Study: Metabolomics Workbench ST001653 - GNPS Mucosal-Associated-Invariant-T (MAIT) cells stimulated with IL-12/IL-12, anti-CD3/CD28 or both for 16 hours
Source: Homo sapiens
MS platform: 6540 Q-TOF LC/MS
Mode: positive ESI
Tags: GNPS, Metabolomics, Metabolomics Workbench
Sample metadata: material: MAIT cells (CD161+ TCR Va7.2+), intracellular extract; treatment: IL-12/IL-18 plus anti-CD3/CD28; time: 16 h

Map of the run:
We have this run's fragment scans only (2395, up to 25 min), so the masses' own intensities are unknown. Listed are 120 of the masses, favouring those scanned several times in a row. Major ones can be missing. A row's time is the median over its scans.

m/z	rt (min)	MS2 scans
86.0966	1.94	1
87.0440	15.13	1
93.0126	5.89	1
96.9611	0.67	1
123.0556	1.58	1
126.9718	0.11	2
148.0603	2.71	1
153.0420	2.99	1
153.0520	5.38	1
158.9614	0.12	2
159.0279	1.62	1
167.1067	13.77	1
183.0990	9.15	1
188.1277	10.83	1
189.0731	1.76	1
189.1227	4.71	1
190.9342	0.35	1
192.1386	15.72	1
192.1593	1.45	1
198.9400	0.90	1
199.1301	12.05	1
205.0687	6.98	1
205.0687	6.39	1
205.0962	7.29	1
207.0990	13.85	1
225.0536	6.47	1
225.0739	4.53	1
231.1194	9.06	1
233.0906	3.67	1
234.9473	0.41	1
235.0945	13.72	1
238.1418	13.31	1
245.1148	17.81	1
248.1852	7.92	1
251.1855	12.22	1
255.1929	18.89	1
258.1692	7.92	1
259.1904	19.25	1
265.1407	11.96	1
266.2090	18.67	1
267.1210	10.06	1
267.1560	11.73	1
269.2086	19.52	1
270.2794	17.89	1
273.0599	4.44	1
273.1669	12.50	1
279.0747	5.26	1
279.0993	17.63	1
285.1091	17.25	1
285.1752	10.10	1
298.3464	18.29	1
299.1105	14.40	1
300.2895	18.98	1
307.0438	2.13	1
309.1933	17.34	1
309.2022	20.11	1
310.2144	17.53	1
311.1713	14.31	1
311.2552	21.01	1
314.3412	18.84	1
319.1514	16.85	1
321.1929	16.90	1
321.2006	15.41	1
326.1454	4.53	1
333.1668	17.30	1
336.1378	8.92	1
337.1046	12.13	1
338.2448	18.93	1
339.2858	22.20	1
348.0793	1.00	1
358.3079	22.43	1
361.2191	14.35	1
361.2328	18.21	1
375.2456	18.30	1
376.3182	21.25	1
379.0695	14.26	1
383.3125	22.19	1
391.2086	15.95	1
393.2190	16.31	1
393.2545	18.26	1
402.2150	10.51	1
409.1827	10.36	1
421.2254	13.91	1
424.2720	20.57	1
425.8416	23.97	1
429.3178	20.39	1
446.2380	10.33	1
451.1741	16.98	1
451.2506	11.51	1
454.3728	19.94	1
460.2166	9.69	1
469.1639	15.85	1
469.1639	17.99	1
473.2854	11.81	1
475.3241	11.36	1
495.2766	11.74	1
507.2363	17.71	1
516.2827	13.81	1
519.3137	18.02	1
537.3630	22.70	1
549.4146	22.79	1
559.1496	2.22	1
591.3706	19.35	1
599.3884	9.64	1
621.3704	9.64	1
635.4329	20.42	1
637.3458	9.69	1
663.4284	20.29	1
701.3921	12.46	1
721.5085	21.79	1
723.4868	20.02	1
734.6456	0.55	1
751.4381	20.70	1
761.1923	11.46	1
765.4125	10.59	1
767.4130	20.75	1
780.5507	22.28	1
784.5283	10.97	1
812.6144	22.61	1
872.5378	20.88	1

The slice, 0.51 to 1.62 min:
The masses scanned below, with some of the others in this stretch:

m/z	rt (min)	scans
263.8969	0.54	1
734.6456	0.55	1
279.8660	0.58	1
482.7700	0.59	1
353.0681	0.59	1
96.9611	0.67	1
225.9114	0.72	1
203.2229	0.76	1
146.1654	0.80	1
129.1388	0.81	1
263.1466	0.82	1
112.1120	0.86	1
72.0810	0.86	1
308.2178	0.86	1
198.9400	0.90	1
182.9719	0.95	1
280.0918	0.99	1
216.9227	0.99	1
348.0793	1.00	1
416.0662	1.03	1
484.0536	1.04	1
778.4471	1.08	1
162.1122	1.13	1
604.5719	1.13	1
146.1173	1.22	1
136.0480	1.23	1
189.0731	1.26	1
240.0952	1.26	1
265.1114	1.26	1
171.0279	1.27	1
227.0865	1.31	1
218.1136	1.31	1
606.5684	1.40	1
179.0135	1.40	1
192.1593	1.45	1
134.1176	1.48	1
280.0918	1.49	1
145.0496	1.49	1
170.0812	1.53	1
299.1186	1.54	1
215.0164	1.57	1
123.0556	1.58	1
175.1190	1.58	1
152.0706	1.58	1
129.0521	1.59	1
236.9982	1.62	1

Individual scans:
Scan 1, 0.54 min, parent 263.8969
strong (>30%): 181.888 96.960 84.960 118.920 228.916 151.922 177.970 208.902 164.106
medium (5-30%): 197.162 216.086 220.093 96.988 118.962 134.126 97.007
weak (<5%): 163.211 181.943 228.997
Reads as inorganic or metal-containing ion. Estimated probability 0.65.

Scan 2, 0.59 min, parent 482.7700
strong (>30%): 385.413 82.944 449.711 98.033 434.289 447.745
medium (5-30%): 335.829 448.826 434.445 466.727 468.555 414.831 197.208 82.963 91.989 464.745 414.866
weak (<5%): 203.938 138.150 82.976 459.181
Reads as inorganic or metal-containing ion. Estimated probability 0.65.

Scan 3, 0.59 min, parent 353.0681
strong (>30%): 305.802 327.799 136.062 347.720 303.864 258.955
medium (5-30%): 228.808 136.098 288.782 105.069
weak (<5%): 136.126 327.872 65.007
Reads as inorganic or metal-containing ion. Estimated probability 0.65.

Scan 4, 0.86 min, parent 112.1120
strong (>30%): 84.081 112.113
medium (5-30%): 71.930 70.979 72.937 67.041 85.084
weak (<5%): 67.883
Composition C7H14N+; not identified further. May be an in-source fragment. Estimated probability 1.00.
Assigned peaks:
  84.081: C5H10N+ (loss of C2H4)
  112.113: precursor

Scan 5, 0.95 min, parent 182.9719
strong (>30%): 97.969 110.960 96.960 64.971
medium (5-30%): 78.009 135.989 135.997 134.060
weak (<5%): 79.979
Reads as inorganic or metal-containing ion. Estimated probability 0.65.

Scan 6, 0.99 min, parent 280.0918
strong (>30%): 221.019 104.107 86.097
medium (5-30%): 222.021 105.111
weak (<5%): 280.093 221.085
Neutral formula C8H20NO6P ([M+Na]+); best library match Glycero-3-phosphocholine, SMILES C[N+](C)(C)CCOP(=O)([O-])OCC(O)CO.
Assigned peaks:
  86.097: C5H12N+
  104.107: C5H14NO+ choline
  221.019: C5H11NaO6P+ (loss of C3H9N)
  280.093: precursor

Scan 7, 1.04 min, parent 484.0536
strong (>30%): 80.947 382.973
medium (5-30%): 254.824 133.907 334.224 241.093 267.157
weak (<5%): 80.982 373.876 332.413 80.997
Reads as inorganic or metal-containing ion. Estimated probability 0.65.

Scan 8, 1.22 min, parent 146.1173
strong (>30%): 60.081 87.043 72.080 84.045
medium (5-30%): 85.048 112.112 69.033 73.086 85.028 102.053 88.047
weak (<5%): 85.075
Composition C7H16NO2+; not identified further. Estimated probability 1.00.
Assigned peaks:
  60.081: C3H10N+ (loss of C4H6O2)
  69.033: C4H5O+
  72.080: C4H10N+ (loss of C3H6O2)
  84.045: C4H6NO+
  87.043: C4H7O2+ (loss of C3H9N)

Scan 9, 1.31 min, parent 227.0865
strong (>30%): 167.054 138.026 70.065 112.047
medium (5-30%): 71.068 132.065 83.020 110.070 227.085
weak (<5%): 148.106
Reads as siloxane background ion. Estimated probability 0.95.

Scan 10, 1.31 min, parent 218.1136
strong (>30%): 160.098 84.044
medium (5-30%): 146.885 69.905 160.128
Tentative composition C8H16N3O4+.

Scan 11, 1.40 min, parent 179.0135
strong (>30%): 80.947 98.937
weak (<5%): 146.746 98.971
Tentative composition C6H9Cl2N2+. Much of the strong signal is not assigned to this ion.

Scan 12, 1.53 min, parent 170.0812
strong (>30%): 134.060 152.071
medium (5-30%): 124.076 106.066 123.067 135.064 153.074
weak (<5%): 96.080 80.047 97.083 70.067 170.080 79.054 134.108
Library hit: pyridoxine; C8H11NO3; [M+H]+; Cc1ncc(CO)c(CO)c1O.
Assigned peaks:
  79.054: C6H7+ (loss of C2H5NO3)
  96.080: C6H10N+ (loss of C2H2O3)
  106.066: C7H8N+ (loss of CH2O2 + H2O)
  124.076: C7H10NO+ (loss of CH2O2)
  134.060: C8H8NO+ (loss of 2 H2O)
  152.071: C8H10NO2+ (loss of H2O)
  170.080: precursor

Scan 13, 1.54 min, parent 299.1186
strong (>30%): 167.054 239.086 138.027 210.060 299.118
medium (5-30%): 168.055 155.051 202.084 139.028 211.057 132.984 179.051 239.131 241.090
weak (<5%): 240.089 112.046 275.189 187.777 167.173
Likely formula C7H16N8O4 ([M+Na]+, ion C7H16N8NaO4+). Estimated probability 0.93.
Assigned peaks:
  138.027: C3H5N3NaO2+
  167.054: C4H8N4NaO2+
  210.060: C5H9N5NaO3+ (loss of C2H7N3O)
  211.057: C6H7N6O3+
  239.086: C6H12N6NaO3+ (loss of CH4N2O)
  299.118: precursor
Structure candidates for C7H16N8O4 [M+Na]+, most likely first:
  Trimethylenetetraurea, NC(=O)NCNC(=O)NCNC(=O)NCNC(N)=O, p=0.49
  something else, p=0.51

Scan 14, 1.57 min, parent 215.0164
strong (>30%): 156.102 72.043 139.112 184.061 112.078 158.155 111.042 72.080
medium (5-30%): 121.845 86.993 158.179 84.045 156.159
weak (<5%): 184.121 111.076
Unknown.

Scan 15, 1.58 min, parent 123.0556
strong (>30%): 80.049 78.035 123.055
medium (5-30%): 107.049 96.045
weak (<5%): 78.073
[M+H]+ of C6H6N2O: Nicotinamide, NC(=O)c1cccnc1. This scan alone may not settle the call. Estimated probability 0.93.
Assigned peaks:
  80.049: C5H6N+ (loss of HNCO)
  123.055: precursor
Structure candidates for C6H6N2O [M+H]+, most likely first:
  Nicotinamide, NC(=O)c1cccnc1, p=0.93
  something else, p=0.07

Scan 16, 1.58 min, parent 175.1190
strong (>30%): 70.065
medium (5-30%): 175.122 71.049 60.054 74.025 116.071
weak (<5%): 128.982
[M+H]+ of C6H14N4O2, probably Arginine, NC(N)=NCCCC(N)C(=O)O. Estimated probability 0.73. Class: Carboxylic acids and derivatives.
Assigned peaks:
  70.065: C4H8N+
  71.049: C4H7O+
  74.025: C2H4NO2+
  116.071: C5H10NO2+ (loss of CH5N3)
Structure candidates for C6H14N4O2 [M+H]+, most likely first:
  Arginine, NC(N)=NCCCC(N)C(=O)O, p=0.73
  something else, p=0.27

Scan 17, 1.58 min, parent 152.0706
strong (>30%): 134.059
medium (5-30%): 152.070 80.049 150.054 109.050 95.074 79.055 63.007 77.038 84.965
Appears at about the same time as scan 12, and together they fit one molecule, C8H11NO3, as [M+H]+ there and [M+H-H2O]+ here. So this ion is probably C8H10NO2+.
Assigned peaks:
  77.038: C6H5+ (loss of C2H5NO2)
  80.049: C5H6N+ (loss of C3H4O2)
  134.059: C8H8NO+ (loss of H2O)
  152.070: precursor

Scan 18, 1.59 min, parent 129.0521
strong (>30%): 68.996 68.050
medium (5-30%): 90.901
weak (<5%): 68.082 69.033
Tentative composition C4H10NaO3+.

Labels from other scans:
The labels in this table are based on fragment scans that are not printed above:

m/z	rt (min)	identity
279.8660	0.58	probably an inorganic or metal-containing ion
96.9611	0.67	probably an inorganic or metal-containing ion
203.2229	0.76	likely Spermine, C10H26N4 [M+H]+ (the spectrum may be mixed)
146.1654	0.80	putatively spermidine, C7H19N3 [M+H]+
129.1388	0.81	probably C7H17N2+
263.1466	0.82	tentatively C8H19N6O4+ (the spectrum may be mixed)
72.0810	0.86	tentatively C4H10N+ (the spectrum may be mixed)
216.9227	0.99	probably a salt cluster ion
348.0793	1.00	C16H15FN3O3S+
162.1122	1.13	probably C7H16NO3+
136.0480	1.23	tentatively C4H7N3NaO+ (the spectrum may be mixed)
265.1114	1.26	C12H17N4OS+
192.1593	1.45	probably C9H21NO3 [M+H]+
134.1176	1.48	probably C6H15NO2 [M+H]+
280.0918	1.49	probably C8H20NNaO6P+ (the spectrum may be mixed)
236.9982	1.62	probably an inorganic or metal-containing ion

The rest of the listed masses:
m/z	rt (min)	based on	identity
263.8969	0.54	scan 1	probably an inorganic or metal-containing ion
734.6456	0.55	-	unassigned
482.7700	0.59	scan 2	probably an inorganic or metal-containing ion
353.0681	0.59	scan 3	probably an inorganic or metal-containing ion
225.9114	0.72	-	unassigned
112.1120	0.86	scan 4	C7H14N+
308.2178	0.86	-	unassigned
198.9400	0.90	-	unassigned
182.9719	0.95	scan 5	probably an inorganic or metal-containing ion
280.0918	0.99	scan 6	putatively Glycero-3-phosphocholine, C8H20NO6P [M+Na]+
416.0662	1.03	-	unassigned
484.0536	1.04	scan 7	probably an inorganic or metal-containing ion
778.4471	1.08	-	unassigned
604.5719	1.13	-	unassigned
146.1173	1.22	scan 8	C7H16NO2+
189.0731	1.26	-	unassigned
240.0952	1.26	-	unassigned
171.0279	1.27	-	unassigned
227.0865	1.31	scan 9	probably a siloxane background ion
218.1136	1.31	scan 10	tentatively C8H16N3O4+
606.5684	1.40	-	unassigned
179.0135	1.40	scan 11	tentatively C6H9Cl2N2+ (the spectrum may be mixed)
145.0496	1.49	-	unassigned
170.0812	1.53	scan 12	putatively pyridoxine, C8H11NO3 [M+H]+
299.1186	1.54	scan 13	probably C7H16N8O4 [M+Na]+
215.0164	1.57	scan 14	unassigned
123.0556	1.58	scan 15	likely Nicotinamide, C6H6N2O [M+H]+
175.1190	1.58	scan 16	likely Arginine, C6H14N4O2 [M+H]+
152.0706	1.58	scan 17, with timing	probably [M+H-H2O]+ of the molecule that gives 170.0812 (putatively pyridoxine)
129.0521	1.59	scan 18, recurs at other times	tentatively C4H10NaO3+ (perhaps background, or a peak's tail)

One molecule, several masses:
- At 1.53 min, 2 masses probably come from one molecule, putatively pyridoxine (C8H11NO3): 170.0812 [M+H]+ and 152.0706 [M+H-H2O]+.